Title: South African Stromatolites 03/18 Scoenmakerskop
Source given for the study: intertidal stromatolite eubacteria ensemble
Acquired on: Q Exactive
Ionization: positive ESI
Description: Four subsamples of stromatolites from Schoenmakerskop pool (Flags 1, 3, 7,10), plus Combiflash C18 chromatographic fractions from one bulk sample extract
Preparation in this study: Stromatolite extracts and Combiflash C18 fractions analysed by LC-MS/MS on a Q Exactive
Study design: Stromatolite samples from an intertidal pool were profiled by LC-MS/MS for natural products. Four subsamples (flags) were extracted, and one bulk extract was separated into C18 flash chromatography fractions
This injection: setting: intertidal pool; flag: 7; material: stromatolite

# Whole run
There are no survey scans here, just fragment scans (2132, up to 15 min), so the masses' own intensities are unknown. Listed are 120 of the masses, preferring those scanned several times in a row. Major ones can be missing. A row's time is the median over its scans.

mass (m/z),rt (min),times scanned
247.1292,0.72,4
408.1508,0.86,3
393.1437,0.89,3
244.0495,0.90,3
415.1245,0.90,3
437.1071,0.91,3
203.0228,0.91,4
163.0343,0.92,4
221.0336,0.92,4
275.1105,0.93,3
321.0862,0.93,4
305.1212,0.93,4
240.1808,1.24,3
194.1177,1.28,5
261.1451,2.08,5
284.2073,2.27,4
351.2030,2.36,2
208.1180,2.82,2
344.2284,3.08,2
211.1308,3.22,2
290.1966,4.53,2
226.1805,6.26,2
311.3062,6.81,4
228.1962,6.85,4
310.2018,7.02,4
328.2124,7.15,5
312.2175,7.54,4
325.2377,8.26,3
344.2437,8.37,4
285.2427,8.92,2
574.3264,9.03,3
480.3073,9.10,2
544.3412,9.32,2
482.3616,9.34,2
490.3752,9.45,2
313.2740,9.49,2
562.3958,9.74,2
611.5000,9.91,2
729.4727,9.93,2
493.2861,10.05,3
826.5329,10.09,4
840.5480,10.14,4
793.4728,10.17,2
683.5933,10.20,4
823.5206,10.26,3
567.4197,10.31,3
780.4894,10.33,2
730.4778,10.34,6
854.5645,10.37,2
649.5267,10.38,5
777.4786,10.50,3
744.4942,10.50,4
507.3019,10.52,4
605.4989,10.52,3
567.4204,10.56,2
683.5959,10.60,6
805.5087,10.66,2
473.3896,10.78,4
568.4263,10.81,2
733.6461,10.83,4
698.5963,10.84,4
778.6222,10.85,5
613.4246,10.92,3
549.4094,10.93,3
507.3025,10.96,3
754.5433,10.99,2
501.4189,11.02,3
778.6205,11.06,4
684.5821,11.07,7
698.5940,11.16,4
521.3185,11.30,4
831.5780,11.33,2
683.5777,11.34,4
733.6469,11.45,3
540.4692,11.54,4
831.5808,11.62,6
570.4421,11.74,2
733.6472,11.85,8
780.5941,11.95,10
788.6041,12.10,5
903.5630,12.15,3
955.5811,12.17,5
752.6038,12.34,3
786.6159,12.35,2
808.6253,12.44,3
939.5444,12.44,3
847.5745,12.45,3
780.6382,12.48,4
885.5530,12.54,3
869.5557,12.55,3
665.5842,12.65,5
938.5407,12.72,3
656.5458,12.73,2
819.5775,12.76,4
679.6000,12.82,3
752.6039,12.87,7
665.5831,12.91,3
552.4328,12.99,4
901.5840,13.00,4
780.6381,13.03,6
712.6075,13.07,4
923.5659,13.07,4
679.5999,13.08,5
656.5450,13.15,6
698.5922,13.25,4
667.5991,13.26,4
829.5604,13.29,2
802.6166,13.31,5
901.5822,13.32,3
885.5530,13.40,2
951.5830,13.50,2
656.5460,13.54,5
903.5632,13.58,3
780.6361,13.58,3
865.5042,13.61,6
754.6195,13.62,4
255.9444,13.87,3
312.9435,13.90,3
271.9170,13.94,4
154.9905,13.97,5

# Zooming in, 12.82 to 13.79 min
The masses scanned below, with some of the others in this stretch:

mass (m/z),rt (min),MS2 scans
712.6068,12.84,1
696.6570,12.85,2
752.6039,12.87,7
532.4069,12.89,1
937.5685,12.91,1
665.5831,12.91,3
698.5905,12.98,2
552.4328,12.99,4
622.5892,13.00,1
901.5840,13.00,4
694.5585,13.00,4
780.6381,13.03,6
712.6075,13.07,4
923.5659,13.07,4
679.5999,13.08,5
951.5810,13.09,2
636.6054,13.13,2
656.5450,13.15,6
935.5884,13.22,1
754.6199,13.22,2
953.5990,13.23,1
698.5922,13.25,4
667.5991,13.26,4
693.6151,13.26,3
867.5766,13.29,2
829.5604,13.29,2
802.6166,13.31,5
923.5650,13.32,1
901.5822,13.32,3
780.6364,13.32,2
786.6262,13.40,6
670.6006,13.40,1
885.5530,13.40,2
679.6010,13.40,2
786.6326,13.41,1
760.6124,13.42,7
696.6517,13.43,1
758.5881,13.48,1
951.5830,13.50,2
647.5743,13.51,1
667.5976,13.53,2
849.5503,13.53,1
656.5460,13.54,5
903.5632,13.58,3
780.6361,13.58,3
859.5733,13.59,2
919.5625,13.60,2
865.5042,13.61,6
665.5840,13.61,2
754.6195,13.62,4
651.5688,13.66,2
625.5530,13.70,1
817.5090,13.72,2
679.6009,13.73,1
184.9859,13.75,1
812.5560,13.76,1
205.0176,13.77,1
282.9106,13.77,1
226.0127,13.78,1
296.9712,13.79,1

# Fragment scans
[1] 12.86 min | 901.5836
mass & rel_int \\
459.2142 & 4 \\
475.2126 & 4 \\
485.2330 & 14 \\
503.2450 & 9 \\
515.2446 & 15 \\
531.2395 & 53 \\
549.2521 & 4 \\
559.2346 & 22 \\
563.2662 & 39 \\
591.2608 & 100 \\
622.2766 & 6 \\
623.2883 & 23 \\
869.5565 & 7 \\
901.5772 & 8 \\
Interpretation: Ion C56H77N4O6+, likely [M+H]+ of C56H76N4O6; structure open. Class: Tetrapyrroles and derivatives.
Fragment ions:
531.2395: C33H31N4O3+
559.2346: C34H31N4O4+
563.2662: C34H35N4O4+
591.2608: C35H35N4O5+
623.2883: C36H39N4O6+
869.5565: C55H73N4O5+ (CH4O lost)
901.5772: C56H77N4O6+ (precursor)

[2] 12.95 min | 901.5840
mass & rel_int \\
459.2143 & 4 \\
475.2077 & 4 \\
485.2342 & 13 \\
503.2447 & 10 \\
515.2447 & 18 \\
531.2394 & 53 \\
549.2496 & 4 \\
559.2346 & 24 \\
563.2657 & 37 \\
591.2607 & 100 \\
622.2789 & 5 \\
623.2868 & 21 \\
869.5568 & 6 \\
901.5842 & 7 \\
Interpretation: Ion C56H77N4O6+, likely [M+H]+ of C56H76N4O6; structure open. Class: Tetrapyrroles and derivatives.
Fragment ions:
531.2394: C33H31N4O3+
559.2346: C34H31N4O4+
563.2657: C34H35N4O4+
591.2607: C35H35N4O5+
623.2868: C36H39N4O6+
869.5568: C55H73N4O5+ (CH4O lost)
901.5842: C56H77N4O6+ (precursor)

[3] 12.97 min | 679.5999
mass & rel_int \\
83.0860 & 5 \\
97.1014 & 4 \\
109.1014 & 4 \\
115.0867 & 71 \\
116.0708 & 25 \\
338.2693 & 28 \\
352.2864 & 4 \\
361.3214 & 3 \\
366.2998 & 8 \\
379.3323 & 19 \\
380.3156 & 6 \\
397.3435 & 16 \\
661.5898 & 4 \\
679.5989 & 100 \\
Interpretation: Ion C41H79N2O5+, likely [M+H]+ of C41H78N2O5; structure open.
Candidates for C41H78N2O5 [M+H]+, with the chance of each:
CCCCCCCCC=CCCCCCCCC(=O)OC(CCCCCCCCCCCCCCC)CC(=O)NC(CCCN)C(=O)O (in silico) 10%
CCCCCCCCC=CCCCCCCCC(=O)OC(CCCCCCCCC)CCCCCCCC(=O)NC(CCCN)C(=O)O 10%
none of these 80%
Fragment ions:
83.0860: C6H11+
97.1014: C7H13+
109.1014: C8H13+
115.0867: C5H11N2O+
116.0708: C5H10NO2+
338.2693: C20H36NO3+
352.2864: C21H38NO3+
361.3214: C23H41N2O+
366.2998: C22H40NO3+
379.3323: C23H43N2O2+
380.3156: C23H42NO3+
397.3435: C23H45N2O3+
661.5898: C41H77N2O4+ (H2O lost)
679.5989: C41H79N2O5+ (precursor)

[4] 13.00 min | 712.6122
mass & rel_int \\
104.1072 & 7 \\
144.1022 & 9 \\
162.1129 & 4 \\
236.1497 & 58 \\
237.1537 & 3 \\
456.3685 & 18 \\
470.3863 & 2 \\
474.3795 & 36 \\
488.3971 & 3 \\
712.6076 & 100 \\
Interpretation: Lipid: DGTS 32:0 (C42H81NO7, [M+H]+).
Fragment ions:
144.1022: C7H14NO2+
162.1129: C7H16NO3+
236.1497: C10H22NO5+
456.3685: C26H50NO5+
474.3795: C26H52NO6+
488.3971: C27H54NO6+
712.6076: C42H82NO7+ (precursor)

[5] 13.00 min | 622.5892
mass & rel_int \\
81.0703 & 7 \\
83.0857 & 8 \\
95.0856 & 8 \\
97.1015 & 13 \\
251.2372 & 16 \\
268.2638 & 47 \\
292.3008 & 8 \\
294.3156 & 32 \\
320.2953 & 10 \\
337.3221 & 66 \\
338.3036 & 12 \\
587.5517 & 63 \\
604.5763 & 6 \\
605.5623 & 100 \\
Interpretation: Formula candidates: C38H76N3O3+ 0.89. The first would be C38H75N3O3 as [M+H]+. If C38H76N3O3+: fragments: 605.5623 C38H73N2O3+, 604.5763 C38H74N3O2+, 587.5517 C38H71N2O2+, 337.3221 C21H41N2O+, 320.2953 C21H38NO+, 294.3156 C20H40N+, 292.3008 C20H38N+, 268.2638 C17H34NO+, 251.2372 C17H31O+, 97.1015 C7H13+, 95.0856 C7H11+, 83.0857 C6H11+, 81.0703 C6H9+. Mass differences fit NH3 to 605.5623, H2O + NH3 to 587.5517.

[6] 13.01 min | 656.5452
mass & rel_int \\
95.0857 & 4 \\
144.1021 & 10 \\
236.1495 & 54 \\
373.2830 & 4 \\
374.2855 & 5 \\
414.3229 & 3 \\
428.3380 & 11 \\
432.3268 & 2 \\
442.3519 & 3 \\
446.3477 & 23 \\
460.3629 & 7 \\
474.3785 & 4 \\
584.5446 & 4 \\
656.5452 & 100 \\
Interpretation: [M+H]+ of DGTS 28:0, C38H73NO7 (rule-based lipid annotation).
Fragment ions:
95.0857: C7H11+
144.1021: C7H14NO2+
236.1495: C10H22NO5+
414.3229: C23H44NO5+
428.3380: C24H46NO5+
442.3519: C25H48NO5+
446.3477: C24H48NO6+
460.3629: C25H50NO6+
474.3785: C26H52NO6+
656.5452: C38H74NO7+ (precursor)

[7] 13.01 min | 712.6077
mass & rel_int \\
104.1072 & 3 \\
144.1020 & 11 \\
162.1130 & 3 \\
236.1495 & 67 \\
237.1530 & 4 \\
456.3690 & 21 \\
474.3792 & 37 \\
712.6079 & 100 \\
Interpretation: Fragments are those of a DGTS or DGTA betaine lipid. Mass fits DGTS 32:0, C42H81NO7, as [M+H]+.
Fragment ions:
144.1020: C7H14NO2+
162.1130: C7H16NO3+
236.1495: C10H22NO5+
456.3690: C26H50NO5+
474.3792: C26H52NO6+
712.6079: C42H82NO7+ (precursor)

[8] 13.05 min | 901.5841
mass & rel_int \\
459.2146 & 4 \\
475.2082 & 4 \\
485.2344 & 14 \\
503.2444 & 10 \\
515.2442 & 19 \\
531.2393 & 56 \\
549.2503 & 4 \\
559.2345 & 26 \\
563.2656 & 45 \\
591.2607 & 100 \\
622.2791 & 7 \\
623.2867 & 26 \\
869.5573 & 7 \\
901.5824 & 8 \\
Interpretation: Ion C56H77N4O6+, likely [M+H]+ of C56H76N4O6; structure open.
Fragment ions:
531.2393: C33H31N4O3+
549.2503: C33H33N4O4+
559.2345: C34H31N4O4+
563.2656: C34H35N4O4+
591.2607: C35H35N4O5+
623.2867: C36H39N4O6+
869.5573: C55H73N4O5+ (CH4O lost)
901.5824: C56H77N4O6+ (precursor)

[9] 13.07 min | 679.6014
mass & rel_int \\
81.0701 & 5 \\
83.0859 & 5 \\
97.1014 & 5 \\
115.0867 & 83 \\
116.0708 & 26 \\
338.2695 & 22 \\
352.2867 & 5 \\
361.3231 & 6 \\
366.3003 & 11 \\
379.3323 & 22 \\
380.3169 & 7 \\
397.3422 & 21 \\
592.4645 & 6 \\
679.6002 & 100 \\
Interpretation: Ion C41H79N2O5+, likely [M+H]+ of C41H78N2O5; structure open.
Candidates for C41H78N2O5 [M+H]+, with the chance of each:
CCCCCCCCC=CCCCCCCCC(=O)OC(CCCCCCCCCCCCCCC)CC(=O)NC(CCCN)C(=O)O (in silico) 10%
CCCCCCCCC=CCCCCCCCC(=O)OC(CCCCCCCCC)CCCCCCCC(=O)NC(CCCN)C(=O)O 10%
none of these 80%
Fragment ions:
81.0701: C6H9+
83.0859: C6H11+
97.1014: C7H13+
115.0867: C5H11N2O+
116.0708: C5H10NO2+
338.2695: C20H36NO3+
361.3231: C23H41N2O+
366.3003: C22H40NO3+
379.3323: C23H43N2O2+
380.3169: C23H42NO3+
397.3422: C23H45N2O3+
679.6002: C41H79N2O5+ (precursor)

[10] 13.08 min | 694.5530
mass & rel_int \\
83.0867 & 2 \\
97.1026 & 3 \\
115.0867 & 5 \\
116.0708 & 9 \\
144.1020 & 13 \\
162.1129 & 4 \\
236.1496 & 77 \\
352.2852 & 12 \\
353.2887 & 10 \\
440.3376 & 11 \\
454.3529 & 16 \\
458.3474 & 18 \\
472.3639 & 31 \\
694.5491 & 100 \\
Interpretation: Fragments with one fitting formula: 144.1020 C7H14NO2+, 116.0708 C5H10NO2+, 115.0867 C5H11N2O+.

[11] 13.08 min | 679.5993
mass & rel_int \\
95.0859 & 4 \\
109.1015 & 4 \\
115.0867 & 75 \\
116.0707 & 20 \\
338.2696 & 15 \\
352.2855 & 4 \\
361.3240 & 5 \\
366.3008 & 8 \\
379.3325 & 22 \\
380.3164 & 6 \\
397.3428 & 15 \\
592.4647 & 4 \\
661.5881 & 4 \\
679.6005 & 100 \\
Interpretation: Ion C41H79N2O5+, likely [M+H]+ of C41H78N2O5; structure open. Class: Carboxylic acids and derivatives.
Candidates for C41H78N2O5 [M+H]+, with the chance of each:
CCCCCCCCC=CCCCCCCCC(=O)OC(CCCCCCCCCCCCCCC)CC(=O)NC(CCCN)C(=O)O (in silico) 10%
CCCCCCCCC=CCCCCCCCC(=O)OC(CCCCCCCCC)CCCCCCCC(=O)NC(CCCN)C(=O)O 10%
none of these 80%
Fragment ions:
95.0859: C7H11+
109.1015: C8H13+
115.0867: C5H11N2O+
116.0707: C5H10NO2+
338.2696: C20H36NO3+
352.2855: C21H38NO3+
366.3008: C22H40NO3+
379.3325: C23H43N2O2+
380.3164: C23H42NO3+
397.3428: C23H45N2O3+
661.5881: C41H77N2O4+ (H2O lost)
679.6005: C41H79N2O5+ (precursor)

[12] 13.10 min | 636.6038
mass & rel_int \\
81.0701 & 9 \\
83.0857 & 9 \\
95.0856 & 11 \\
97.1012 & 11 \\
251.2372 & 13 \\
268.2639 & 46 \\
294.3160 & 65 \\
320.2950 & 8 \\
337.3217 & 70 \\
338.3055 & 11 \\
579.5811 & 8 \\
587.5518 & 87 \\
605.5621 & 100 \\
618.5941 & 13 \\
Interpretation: Formula candidates: C39H78N3O3+ 0.88. The first would be C39H77N3O3 as [M+H]+. If C39H78N3O3+: assigned product ions: 618.5941 C39H76N3O2+, 605.5621 C38H73N2O3+, 587.5518 C38H71N2O2+, 579.5811 C37H75N2O2+, 338.3055 C21H40NO2+, 337.3217 C21H41N2O+, 320.2950 C21H38NO+, 294.3160 C20H40N+, 268.2639 C17H34NO+, 251.2372 C17H31O+, 97.1012 C7H13+, 95.0856 C7H11+, 83.0857 C6H11+, 81.0701 C6H9+. Mass differences fit H2O to 618.5941, CH5N to 605.5621.

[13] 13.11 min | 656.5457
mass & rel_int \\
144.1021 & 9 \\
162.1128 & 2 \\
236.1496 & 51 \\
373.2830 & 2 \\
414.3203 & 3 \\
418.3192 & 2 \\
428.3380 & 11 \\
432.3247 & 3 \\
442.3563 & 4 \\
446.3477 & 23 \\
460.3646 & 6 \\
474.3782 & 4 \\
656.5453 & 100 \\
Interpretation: Fragments are those of a DGTS or DGTA betaine lipid. Mass fits DGTS 28:0, C38H73NO7, as [M+H]+.
Fragment ions:
144.1021: C7H14NO2+
162.1128: C7H16NO3+
236.1496: C10H22NO5+
414.3203: C23H44NO5+
428.3380: C24H46NO5+
446.3477: C24H48NO6+
460.3646: C25H50NO6+
474.3782: C26H52NO6+
656.5453: C38H74NO7+ (precursor)

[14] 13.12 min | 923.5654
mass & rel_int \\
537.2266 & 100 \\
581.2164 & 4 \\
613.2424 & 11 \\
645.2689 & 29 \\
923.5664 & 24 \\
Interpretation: This mass peaks at the same time as that of scan 1, and together they fit one molecule, C56H76N4O6, as [M+H]+ there and [M+Na]+ here. So this ion is probably C56H76N4NaO6+.
Fragment ions:
613.2424: C35H34N4NaO5+
923.5664: C56H76N4NaO6+ (precursor)

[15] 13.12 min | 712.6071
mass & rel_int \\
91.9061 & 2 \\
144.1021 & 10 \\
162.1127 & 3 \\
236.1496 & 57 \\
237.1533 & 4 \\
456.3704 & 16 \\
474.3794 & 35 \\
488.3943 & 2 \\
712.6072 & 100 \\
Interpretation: [M+H]+ of DGTS 32:0, C42H81NO7 (rule-based lipid annotation).
Fragment ions:
144.1021: C7H14NO2+
162.1127: C7H16NO3+
236.1496: C10H22NO5+
456.3704: C26H50NO5+
474.3794: C26H52NO6+
712.6072: C42H82NO7+ (precursor)

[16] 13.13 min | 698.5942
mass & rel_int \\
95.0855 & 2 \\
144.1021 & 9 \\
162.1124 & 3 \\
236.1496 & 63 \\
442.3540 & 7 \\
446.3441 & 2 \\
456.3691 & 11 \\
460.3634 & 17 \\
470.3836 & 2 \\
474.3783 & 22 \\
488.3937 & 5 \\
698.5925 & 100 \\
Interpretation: DGTS or DGTA betaine lipid; DGTS 31:0; C41H79NO7; [M+H]+.
Fragment ions:
144.1021: C7H14NO2+
162.1124: C7H16NO3+
236.1496: C10H22NO5+
442.3540: C25H48NO5+
456.3691: C26H50NO5+
460.3634: C25H50NO6+
474.3783: C26H52NO6+
488.3937: C27H54NO6+
698.5925: C41H80NO7+ (precursor)

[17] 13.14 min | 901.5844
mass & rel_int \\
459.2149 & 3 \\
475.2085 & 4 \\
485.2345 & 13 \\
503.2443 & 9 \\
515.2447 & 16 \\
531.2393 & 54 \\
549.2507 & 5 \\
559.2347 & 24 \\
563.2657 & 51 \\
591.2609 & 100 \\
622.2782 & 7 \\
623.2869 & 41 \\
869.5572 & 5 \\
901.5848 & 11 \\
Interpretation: Ion C56H77N4O6+, likely [M+H]+ of C56H76N4O6; structure open. Class: Tetrapyrroles and derivatives.
Fragment ions:
531.2393: C33H31N4O3+
549.2507: C33H33N4O4+
559.2347: C34H31N4O4+
563.2657: C34H35N4O4+
591.2609: C35H35N4O5+
623.2869: C36H39N4O6+
869.5572: C55H73N4O5+ (CH4O lost)
901.5848: C56H77N4O6+ (precursor)

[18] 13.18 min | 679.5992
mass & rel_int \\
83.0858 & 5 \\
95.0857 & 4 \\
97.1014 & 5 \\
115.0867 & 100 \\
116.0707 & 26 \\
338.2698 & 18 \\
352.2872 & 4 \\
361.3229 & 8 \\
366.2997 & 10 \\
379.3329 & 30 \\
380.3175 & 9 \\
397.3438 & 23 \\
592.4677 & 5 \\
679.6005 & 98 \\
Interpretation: Ion C41H79N2O5+, likely [M+H]+ of C41H78N2O5; structure open. Class: Carboxylic acids and derivatives.
Candidates for C41H78N2O5 [M+H]+, with the chance of each:
CCCCCCCCC=CCCCCCCCC(=O)OC(CCCCCCCCCCCCCCC)CC(=O)NC(CCCN)C(=O)O (in silico) 10%
CCCCCCCCC=CCCCCCCCC(=O)OC(CCCCCCCCC)CCCCCCCC(=O)NC(CCCN)C(=O)O 10%
none of these 80%
Fragment ions:
83.0858: C6H11+
95.0857: C7H11+
97.1014: C7H13+
115.0867: C5H11N2O+
116.0707: C5H10NO2+
338.2698: C20H36NO3+
361.3229: C23H41N2O+
366.2997: C22H40NO3+
379.3329: C23H43N2O2+
380.3175: C23H42NO3+
397.3438: C23H45N2O3+
679.6005: C41H79N2O5+ (precursor)

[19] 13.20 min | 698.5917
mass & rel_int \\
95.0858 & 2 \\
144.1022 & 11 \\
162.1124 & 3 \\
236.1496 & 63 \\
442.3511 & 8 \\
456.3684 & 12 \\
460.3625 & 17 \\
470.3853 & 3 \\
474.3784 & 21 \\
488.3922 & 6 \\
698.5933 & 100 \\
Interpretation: Fragments are those of a DGTS or DGTA betaine lipid. Mass fits DGTS 31:0, C41H79NO7, as [M+H]+.
Fragment ions:
144.1022: C7H14NO2+
162.1124: C7H16NO3+
236.1496: C10H22NO5+
442.3511: C25H48NO5+
456.3684: C26H50NO5+
460.3625: C25H50NO6+
470.3853: C27H52NO5+
474.3784: C26H52NO6+
698.5933: C41H80NO7+ (precursor)

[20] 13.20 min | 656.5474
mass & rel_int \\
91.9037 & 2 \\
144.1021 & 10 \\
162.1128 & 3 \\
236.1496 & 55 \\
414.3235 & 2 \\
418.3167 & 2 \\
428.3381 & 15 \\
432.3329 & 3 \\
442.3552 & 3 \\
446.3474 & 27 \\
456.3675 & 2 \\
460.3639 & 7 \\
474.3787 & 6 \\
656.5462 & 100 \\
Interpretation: DGTS or DGTA betaine lipid; DGTS 28:0; C38H73NO7; [M+H]+.
Fragment ions:
144.1021: C7H14NO2+
162.1128: C7H16NO3+
236.1496: C10H22NO5+
428.3381: C24H46NO5+
432.3329: C23H46NO6+
446.3474: C24H48NO6+
460.3639: C25H50NO6+
474.3787: C26H52NO6+
656.5462: C38H74NO7+ (precursor)

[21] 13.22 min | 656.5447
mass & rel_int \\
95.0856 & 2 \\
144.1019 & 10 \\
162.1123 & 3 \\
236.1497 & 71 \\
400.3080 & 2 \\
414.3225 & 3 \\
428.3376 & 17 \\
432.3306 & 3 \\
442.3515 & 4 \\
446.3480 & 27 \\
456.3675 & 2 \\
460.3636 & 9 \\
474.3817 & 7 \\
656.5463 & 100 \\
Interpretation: [M+H]+ of DGTS 28:0, C38H73NO7 (rule-based lipid annotation).
Fragment ions:
144.1019: C7H14NO2+
162.1123: C7H16NO3+
236.1497: C10H22NO5+
428.3376: C24H46NO5+
442.3515: C25H48NO5+
446.3480: C24H48NO6+
460.3636: C25H50NO6+
656.5463: C38H74NO7+ (precursor)

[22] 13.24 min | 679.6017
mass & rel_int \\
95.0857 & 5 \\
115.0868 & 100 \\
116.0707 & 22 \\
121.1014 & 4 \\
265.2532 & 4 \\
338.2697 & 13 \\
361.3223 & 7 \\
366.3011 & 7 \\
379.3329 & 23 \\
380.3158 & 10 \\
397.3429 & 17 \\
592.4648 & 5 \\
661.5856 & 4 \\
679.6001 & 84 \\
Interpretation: Ion C41H79N2O5+, likely [M+H]+ of C41H78N2O5; structure open. Class: Carboxylic acids and derivatives.
Candidates for C41H78N2O5 [M+H]+, with the chance of each:
CCCCCCCCC=CCCCCCCCC(=O)OC(CCCCCCCCCCCCCCC)CC(=O)NC(CCCN)C(=O)O (in silico) 10%
CCCCCCCCC=CCCCCCCCC(=O)OC(CCCCCCCCC)CCCCCCCC(=O)NC(CCCN)C(=O)O 10%
none of these 80%
Fragment ions:
95.0857: C7H11+
115.0868: C5H11N2O+
116.0707: C5H10NO2+
121.1014: C9H13+
338.2697: C20H36NO3+
361.3223: C23H41N2O+
366.3011: C22H40NO3+
379.3329: C23H43N2O2+
380.3158: C23H42NO3+
397.3429: C23H45N2O3+
661.5856: C41H77N2O4+ (H2O lost)
679.6001: C41H79N2O5+ (precursor)

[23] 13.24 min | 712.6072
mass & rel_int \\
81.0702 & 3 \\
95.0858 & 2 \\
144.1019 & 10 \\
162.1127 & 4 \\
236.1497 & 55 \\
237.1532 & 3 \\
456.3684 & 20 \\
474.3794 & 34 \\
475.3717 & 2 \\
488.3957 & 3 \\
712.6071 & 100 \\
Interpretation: [M+H]+ of DGTS 32:0, C42H81NO7 (rule-based lipid annotation). Only the total of carbons and double bonds is known.
Fragment ions:
81.0702: C6H9+
144.1019: C7H14NO2+
162.1127: C7H16NO3+
236.1497: C10H22NO5+
456.3684: C26H50NO5+
474.3794: C26H52NO6+
488.3957: C27H54NO6+
712.6071: C42H82NO7+ (precursor)

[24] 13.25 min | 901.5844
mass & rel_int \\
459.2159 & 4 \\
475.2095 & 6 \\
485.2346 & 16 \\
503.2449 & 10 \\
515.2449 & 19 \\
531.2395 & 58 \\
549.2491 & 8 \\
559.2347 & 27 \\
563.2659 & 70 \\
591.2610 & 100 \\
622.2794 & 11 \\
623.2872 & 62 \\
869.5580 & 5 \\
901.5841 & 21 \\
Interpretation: Ion C56H77N4O6+, likely [M+H]+ of C56H76N4O6; structure open. Class: Tetrapyrroles and derivatives.
Fragment ions:
531.2395: C33H31N4O3+
549.2491: C33H33N4O4+
559.2347: C34H31N4O4+
563.2659: C34H35N4O4+
591.2610: C35H35N4O5+
622.2794: C36H38N4O6+•
623.2872: C36H39N4O6+
869.5580: C55H73N4O5+ (CH4O lost)
901.5841: C56H77N4O6+ (precursor)

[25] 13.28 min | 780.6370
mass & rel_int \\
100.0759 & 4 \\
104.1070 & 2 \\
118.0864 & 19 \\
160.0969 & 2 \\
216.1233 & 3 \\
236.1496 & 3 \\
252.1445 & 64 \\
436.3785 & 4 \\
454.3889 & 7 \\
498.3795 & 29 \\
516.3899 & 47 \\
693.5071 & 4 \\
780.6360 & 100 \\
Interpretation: Best ion formula, uncertain: C46H86NO8+.
Fragment ions:
100.0759: C5H10NO+
118.0864: C5H12NO2+
216.1233: C10H18NO4+
236.1496: C10H22NO5+
252.1445: C10H22NO6+
436.3785: C27H50NO3+
454.3889: C27H52NO4+
498.3795: C28H52NO6+
516.3899: C28H54NO7+
780.6360: C46H86NO8+ (precursor)

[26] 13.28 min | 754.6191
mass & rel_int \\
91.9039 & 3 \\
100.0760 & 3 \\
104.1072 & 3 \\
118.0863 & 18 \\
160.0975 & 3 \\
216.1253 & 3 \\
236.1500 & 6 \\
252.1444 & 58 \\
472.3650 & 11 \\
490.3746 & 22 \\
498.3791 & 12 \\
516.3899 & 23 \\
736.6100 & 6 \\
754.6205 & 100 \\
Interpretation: C44H84NO8+ fits the precursor's mass; [M+H]+ of C44H83NO8. Structure not assigned.
Fragment ions:
100.0760: C5H10NO+
104.1072: C5H14NO+
118.0863: C5H12NO2+
160.0975: C7H14NO3+
236.1500: C10H22NO5+
252.1444: C10H22NO6+
472.3650: C26H50NO6+
490.3746: C26H52NO7+
498.3791: C28H52NO6+
516.3899: C28H54NO7+
736.6100: C44H82NO7+ (H2O lost)
754.6205: C44H84NO8+ (precursor)

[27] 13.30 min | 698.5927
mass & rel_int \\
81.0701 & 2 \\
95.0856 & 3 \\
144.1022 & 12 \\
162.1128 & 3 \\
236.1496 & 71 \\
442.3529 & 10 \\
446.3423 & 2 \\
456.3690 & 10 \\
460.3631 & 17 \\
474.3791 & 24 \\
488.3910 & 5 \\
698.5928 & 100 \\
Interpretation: DGTS or DGTA betaine lipid; DGTS 31:0; C41H79NO7; [M+H]+.
Fragment ions:
95.0856: C7H11+
144.1022: C7H14NO2+
162.1128: C7H16NO3+
236.1496: C10H22NO5+
442.3529: C25H48NO5+
456.3690: C26H50NO5+
460.3631: C25H50NO6+
474.3791: C26H52NO6+
698.5928: C41H80NO7+ (precursor)

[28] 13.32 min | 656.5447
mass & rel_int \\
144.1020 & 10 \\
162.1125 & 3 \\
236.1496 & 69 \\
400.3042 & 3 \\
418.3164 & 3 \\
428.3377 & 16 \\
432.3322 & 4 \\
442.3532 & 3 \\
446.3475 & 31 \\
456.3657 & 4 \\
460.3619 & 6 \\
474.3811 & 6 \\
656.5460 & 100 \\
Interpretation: [M+H]+ of DGTS 28:0, C38H73NO7 (rule-based lipid annotation).
Fragment ions:
144.1020: C7H14NO2+
162.1125: C7H16NO3+
236.1496: C10H22NO5+
428.3377: C24H46NO5+
432.3322: C23H46NO6+
442.3532: C25H48NO5+
446.3475: C24H48NO6+
460.3619: C25H50NO6+
474.3811: C26H52NO6+
656.5460: C38H74NO7+ (precursor)

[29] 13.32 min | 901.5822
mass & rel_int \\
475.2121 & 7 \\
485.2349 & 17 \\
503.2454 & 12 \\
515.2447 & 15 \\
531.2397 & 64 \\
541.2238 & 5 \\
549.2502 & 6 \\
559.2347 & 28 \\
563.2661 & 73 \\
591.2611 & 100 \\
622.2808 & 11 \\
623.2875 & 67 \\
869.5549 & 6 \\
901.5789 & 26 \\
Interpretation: Ion C56H77N4O6+, likely [M+H]+ of C56H76N4O6; structure open. Class: Tetrapyrroles and derivatives.
Fragment ions:
531.2397: C33H31N4O3+
549.2502: C33H33N4O4+
559.2347: C34H31N4O4+
563.2661: C34H35N4O4+
591.2611: C35H35N4O5+
622.2808: C36H38N4O6+•
623.2875: C36H39N4O6+
869.5549: C55H73N4O5+ (CH4O lost)
901.5789: C56H77N4O6+ (precursor)

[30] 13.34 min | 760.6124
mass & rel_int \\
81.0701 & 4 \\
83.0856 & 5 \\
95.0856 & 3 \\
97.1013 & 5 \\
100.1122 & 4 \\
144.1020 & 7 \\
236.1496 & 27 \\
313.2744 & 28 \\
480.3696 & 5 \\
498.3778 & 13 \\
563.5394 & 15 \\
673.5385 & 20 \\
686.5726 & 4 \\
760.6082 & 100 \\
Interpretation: Level 3: DGTS 36:4 | C46H81NO7 | [M+H]+.
Fragment ions:
81.0701: C6H9+
83.0856: C6H11+
95.0856: C7H11+
97.1013: C7H13+
100.1122: C6H14N+
144.1020: C7H14NO2+
236.1496: C10H22NO5+
313.2744: C19H37O3+
480.3696: C28H50NO5+
498.3778: C28H52NO6+
563.5394: C37H71O3+
673.5385: C42H73O6+ (C4H9NO lost)
686.5726: C43H76NO5+ (C3H6O2 lost)
760.6082: C46H82NO7+ (precursor)

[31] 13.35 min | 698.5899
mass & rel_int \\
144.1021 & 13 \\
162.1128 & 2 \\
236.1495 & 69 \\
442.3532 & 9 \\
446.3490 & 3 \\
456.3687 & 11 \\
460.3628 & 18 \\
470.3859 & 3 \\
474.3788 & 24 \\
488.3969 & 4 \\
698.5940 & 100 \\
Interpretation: [M+H]+ of DGTS 31:0, C41H79NO7 (rule-based lipid annotation).
Fragment ions:
144.1021: C7H14NO2+
236.1495: C10H22NO5+
442.3532: C25H48NO5+
456.3687: C26H50NO5+
460.3628: C25H50NO6+
470.3859: C27H52NO5+
474.3788: C26H52NO6+
488.3969: C27H54NO6+
698.5940: C41H80NO7+ (precursor)

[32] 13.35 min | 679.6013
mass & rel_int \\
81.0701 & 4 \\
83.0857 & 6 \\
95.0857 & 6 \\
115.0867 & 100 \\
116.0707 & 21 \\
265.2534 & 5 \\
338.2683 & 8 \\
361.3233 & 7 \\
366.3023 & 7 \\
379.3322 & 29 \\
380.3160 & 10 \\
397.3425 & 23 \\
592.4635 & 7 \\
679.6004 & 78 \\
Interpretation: Ion C41H79N2O5+, likely [M+H]+ of C41H78N2O5; structure open. Class: Carboxylic acids and derivatives.
Candidates for C41H78N2O5 [M+H]+, with the chance of each:
CCCCCCCCC=CCCCCCCCC(=O)OC(CCCCCCCCCCCCCCC)CC(=O)NC(CCCN)C(=O)O (in silico) 10%
CCCCCCCCC=CCCCCCCCC(=O)OC(CCCCCCCCC)CCCCCCCC(=O)NC(CCCN)C(=O)O 10%
none of these 80%
Fragment ions:
81.0701: C6H9+
83.0857: C6H11+
95.0857: C7H11+
115.0867: C5H11N2O+
116.0707: C5H10NO2+
265.2534: C18H33O+
338.2683: C20H36NO3+
361.3233: C23H41N2O+
366.3023: C22H40NO3+
379.3322: C23H43N2O2+
380.3160: C23H42NO3+
397.3425: C23H45N2O3+
679.6004: C41H79N2O5+ (precursor)

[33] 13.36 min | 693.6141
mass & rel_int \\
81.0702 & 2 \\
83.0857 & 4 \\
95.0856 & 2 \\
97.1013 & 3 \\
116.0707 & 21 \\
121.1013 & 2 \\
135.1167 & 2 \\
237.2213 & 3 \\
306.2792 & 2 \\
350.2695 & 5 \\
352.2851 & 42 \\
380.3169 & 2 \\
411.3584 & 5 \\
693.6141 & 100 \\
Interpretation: Ion C42H81N2O5+, likely [M+H]+ of C42H80N2O5; structure open. Class: Carboxylic acids and derivatives. A better scan would help confirm this.
Candidates for C42H80N2O5 [M+H]+, with the chance of each:
CCCCCCCCC=CCCCCCCCC(=O)OC(CCCCCCCCCC)CCCCCCCC(=O)NC(CCCN)C(=O)O 12%
CCCCCCCCC=CCCCCCCCC(=O)OC(CCCCCCCCCCCCCCCC)CC(=O)NC(CCCN)C(=O)O (in silico) 5%
CCCCCCCCCCCCCCCC(CC(=O)NC(CCCN)C(=O)O)OC(=O)CCCCCCCCCC1CC1CCCCCC 4%
none of these 79%
Fragment ions:
81.0702: C6H9+
83.0857: C6H11+
95.0856: C7H11+
97.1013: C7H13+
116.0707: C5H10NO2+
121.1013: C9H13+
135.1167: C10H15+
237.2213: C16H29O+
306.2792: C20H36NO+
350.2695: C21H36NO3+
352.2851: C21H38NO3+
380.3169: C23H42NO3+
411.3584: C24H47N2O3+
693.6141: C42H81N2O5+ (precursor)

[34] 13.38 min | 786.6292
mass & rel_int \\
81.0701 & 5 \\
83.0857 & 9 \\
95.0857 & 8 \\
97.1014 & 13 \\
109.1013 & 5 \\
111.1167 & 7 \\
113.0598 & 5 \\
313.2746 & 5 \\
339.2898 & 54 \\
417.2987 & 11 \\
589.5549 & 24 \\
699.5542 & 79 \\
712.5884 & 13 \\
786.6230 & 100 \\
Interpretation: Fragments with one fitting formula: 113.0598 C6H9O2+, 111.1167 C8H15+, 109.1013 C8H13+, 97.1014 C7H13+, 95.0857 C7H11+, 83.0857 C6H11+, 81.0701 C6H9+.

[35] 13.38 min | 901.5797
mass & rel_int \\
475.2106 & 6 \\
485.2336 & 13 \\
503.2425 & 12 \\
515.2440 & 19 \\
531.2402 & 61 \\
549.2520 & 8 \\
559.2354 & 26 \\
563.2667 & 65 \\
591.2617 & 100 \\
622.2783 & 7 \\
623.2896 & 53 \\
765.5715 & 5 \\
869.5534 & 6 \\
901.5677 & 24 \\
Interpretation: Ion C56H77N4O6+, likely [M+H]+ of C56H76N4O6; structure open. Class: Tetrapyrroles and derivatives.
Fragment ions:
531.2402: C33H31N4O3+
559.2354: C34H31N4O4+
563.2667: C34H35N4O4+
591.2617: C35H35N4O5+
623.2896: C36H39N4O6+

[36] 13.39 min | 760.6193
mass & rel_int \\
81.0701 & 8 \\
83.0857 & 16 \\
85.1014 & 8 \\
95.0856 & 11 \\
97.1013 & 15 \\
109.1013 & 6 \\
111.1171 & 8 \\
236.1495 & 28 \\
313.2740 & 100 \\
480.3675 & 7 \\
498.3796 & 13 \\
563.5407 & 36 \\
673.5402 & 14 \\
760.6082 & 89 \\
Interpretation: Fragments with one fitting formula: 111.1171 C8H15+, 109.1013 C8H13+, 97.1013 C7H13+, 95.0856 C7H11+, 85.1014 C6H13+, 83.0857 C6H11+, 81.0701 C6H9+.

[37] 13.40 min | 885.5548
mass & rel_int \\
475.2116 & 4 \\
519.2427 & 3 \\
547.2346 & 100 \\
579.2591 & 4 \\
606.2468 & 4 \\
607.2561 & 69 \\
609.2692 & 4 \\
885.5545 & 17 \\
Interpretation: Tentatively Pheophytin-b, C=Cc1c(C)c2cc3nc(c4c5[nH]c(cc6nc(cc1[nH]2)C(C=O)=C6CC)c(C)c5C(=O)C4C(=O)OC)C(CCC(=O)OCC=C(C)CCCC(C)CCCC(C)CCCC(C)C)C3C or a related isomer (C55H72N4O6, [M+H]+). Class: Tetrapyrroles and derivatives.
Candidates for C55H72N4O6 [M+H]+, with the chance of each:
Pheophytin-b, C=Cc1c(C)c2cc3nc(c4c5[nH]c(cc6nc(cc1[nH]2)C(C=O)=C6CC)c(C)c5C(=O)C4C(=O)OC)C(CCC(=O)OCC=C(C)CCCC(C)CCCC(C)CCCC(C)C)C3C 38%
none of these 62%
Fragment ions:
547.2346: C33H31N4O4+
579.2591: C34H35N4O5+
607.2561: C35H35N4O6+
885.5545: C55H73N4O6+ (precursor)

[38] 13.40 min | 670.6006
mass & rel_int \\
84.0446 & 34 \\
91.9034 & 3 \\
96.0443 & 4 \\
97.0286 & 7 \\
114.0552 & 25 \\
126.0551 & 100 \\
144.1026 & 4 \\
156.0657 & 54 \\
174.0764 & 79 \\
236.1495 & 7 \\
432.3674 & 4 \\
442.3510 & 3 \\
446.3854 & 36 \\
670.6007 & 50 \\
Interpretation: Best ion formula, uncertain: C40H80NO6+. A better scan would help confirm this.
Fragment ions:
84.0446: C4H6NO+
96.0443: C5H6NO+
97.0286: C5H5O2+
114.0552: C5H8NO2+
126.0551: C6H8NO2+
156.0657: C7H10NO3+
174.0764: C7H12NO4+
236.1495: C10H22NO5+
446.3854: C25H52NO5+
670.6007: C40H80NO6+ (precursor)

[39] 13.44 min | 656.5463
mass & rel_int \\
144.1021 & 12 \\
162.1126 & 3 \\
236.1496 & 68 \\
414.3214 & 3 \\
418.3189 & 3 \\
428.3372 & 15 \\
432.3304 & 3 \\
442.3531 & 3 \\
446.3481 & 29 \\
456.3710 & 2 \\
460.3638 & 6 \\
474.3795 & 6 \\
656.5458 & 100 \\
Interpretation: DGTS or DGTA betaine lipid; DGTS 28:0; C38H73NO7; [M+H]+.
Fragment ions:
144.1021: C7H14NO2+
162.1126: C7H16NO3+
236.1496: C10H22NO5+
428.3372: C24H46NO5+
442.3531: C25H48NO5+
446.3481: C24H48NO6+
460.3638: C25H50NO6+
474.3795: C26H52NO6+
656.5458: C38H74NO7+ (precursor)

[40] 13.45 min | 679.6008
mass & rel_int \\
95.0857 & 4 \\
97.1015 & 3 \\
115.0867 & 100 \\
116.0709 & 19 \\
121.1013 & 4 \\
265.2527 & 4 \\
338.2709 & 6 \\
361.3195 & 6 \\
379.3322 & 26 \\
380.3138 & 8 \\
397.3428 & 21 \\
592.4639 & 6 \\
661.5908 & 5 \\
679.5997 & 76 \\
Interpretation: Ion C41H79N2O5+, likely [M+H]+ of C41H78N2O5; structure open. Class: Carboxylic acids and derivatives.
Candidates for C41H78N2O5 [M+H]+, with the chance of each:
CCCCCCCCC=CCCCCCCCC(=O)OC(CCCCCCCCCCCCCCC)CC(=O)NC(CCCN)C(=O)O (in silico) 10%
CCCCCCCCC=CCCCCCCCC(=O)OC(CCCCCCCCC)CCCCCCCC(=O)NC(CCCN)C(=O)O 10%
none of these 80%
Fragment ions:
95.0857: C7H11+
115.0867: C5H11N2O+
116.0709: C5H10NO2+
265.2527: C18H33O+
379.3322: C23H43N2O2+
397.3428: C23H45N2O3+
661.5908: C41H77N2O4+ (H2O lost)
679.5997: C41H79N2O5+ (precursor)

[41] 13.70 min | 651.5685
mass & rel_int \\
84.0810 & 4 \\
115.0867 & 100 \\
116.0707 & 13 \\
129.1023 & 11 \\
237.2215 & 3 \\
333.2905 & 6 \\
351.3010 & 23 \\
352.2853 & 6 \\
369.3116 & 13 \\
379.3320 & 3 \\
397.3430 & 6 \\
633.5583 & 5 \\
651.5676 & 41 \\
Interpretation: Ion C39H75N2O5+, likely [M+H]+ of C39H74N2O5; structure open. Class: Carboxylic acids and derivatives.
Candidates for C39H74N2O5 [M+H]+, with the chance of each:
CCCCCCCCC=CCCCCCCCC(=O)OC(CCCCCCCCCCCCC)CC(=O)NC(CCCN)C(=O)O (in silico) 9%
CCCCCCCCC=CCCCCCCCC(=O)OC(CCCCCCCC)CCCCCCC(=O)NC(CCCN)C(=O)O 7%
none of these 84%
Fragment ions:
115.0867: C5H11N2O+
116.0707: C5H10NO2+
129.1023: C6H13N2O+
333.2905: C21H37N2O+
351.3010: C21H39N2O2+
352.2853: C21H38NO3+
369.3116: C21H41N2O3+
397.3430: C23H45N2O3+
633.5583: C39H73N2O4+ (H2O lost)
651.5676: C39H75N2O5+ (precursor)

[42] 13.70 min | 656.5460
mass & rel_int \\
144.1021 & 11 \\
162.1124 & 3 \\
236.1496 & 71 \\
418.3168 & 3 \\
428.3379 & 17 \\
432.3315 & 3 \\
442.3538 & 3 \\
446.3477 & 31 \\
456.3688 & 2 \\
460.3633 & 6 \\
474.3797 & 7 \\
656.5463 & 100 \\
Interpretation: [M+H]+ of DGTS 28:0, C38H73NO7 (rule-based lipid annotation).
Fragment ions:
144.1021: C7H14NO2+
236.1496: C10H22NO5+
428.3379: C24H46NO5+
446.3477: C24H48NO6+
460.3633: C25H50NO6+
474.3797: C26H52NO6+
656.5463: C38H74NO7+ (precursor)

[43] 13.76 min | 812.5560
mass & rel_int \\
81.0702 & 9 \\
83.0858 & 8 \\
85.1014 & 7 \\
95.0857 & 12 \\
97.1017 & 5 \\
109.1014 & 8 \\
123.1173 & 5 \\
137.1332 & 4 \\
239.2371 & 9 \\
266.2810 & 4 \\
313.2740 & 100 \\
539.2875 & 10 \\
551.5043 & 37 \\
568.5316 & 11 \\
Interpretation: SQDG 16:0_16:0, C41H78O12S, [M+NH4]+; sulfoquinovosyldiacylglycerol by its class-specific fragments.
Fragment ions:
81.0702: C6H9+
83.0858: C6H11+
85.1014: C6H13+
95.0857: C7H11+
97.1017: C7H13+
109.1014: C8H13+
123.1173: C9H15+
239.2371: C16H31O+
313.2740: C19H37O3+
539.2875: C25H47O10S+
551.5043: C35H67O4+
568.5316: C35H70NO4+

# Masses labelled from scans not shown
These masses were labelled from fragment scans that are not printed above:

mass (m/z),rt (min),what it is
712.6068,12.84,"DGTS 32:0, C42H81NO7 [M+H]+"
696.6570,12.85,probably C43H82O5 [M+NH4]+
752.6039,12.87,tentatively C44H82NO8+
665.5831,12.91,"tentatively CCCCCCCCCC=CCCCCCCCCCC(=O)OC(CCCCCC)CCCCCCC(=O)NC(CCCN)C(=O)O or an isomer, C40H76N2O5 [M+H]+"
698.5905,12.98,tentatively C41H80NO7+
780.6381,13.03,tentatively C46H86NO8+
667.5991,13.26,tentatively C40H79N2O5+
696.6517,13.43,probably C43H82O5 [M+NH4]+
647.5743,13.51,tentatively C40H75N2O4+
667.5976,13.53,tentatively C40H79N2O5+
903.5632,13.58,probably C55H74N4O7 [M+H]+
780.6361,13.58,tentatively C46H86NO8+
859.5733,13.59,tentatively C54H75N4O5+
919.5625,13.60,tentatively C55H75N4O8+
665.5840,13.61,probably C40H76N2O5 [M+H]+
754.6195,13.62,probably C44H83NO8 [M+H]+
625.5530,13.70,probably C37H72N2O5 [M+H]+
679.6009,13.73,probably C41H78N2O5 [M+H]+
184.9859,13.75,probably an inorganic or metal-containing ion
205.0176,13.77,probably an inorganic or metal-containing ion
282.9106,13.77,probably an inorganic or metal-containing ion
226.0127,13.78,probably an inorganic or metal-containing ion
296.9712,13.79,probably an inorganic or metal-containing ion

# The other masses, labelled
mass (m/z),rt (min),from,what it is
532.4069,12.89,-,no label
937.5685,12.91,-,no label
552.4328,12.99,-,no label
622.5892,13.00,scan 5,no label
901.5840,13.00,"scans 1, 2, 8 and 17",probably C56H76N4O6 [M+H]+
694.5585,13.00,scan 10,no label
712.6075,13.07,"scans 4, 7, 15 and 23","DGTS 32:0, C42H81NO7 [M+H]+"
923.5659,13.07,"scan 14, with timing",probably [M+Na]+ of the molecule that gives 901.5840 (C56H76N4O6)
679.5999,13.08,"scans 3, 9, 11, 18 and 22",probably C41H78N2O5 [M+H]+
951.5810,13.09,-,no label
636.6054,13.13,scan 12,no label
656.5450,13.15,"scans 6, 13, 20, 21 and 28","DGTS 28:0, C38H73NO7 [M+H]+"
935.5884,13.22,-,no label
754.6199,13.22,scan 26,probably C44H83NO8 [M+H]+
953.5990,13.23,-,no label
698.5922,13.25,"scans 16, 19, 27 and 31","DGTS 31:0, C41H79NO7 [M+H]+"
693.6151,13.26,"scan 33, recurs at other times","probably C42H80N2O5 [M+H]+ (perhaps background, or a peak's tail)"
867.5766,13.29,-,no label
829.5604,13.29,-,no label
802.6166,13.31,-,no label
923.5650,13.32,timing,probably [M+Na]+ of the molecule that gives 901.5822 (C56H76N4O6)
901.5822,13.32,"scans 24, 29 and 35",probably C56H76N4O6 [M+H]+
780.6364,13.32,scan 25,tentatively C46H86NO8+
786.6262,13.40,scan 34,no label
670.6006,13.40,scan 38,tentatively C40H80NO6+
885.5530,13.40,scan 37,"tentatively Pheophytin-b or an isomer, C55H72N4O6 [M+H]+"
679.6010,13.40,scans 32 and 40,probably C41H78N2O5 [M+H]+
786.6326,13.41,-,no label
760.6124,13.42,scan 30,"DGTS 36:4, C46H81NO7 [M+H]+"
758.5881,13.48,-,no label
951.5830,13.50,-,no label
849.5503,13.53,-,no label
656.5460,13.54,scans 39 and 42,"DGTS 28:0, C38H73NO7 [M+H]+"
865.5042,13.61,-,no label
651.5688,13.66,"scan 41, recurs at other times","probably C39H74N2O5 [M+H]+ (perhaps background, or a peak's tail)"
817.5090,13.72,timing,probably [M+Na]+ of the molecule that gives 812.5560 (SQDG 16:0_16:0)
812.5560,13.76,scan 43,"SQDG 16:0_16:0, C41H78O12S [M+NH4]+"

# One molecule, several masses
- At 13.00 min, 2 masses probably come from one molecule, C56H76N4O6: 901.5840 [M+H]+ and 923.5659 [M+Na]+.
- At 13.32 min, 2 masses probably come from one molecule, C56H76N4O6: 901.5822 [M+H]+ and 923.5650 [M+Na]+.
- At 13.76 min, 2 masses probably come from one molecule, SQDG 16:0_16:0 (C41H78O12S): 812.5560 [M+NH4]+ and 817.5090 [M+Na]+.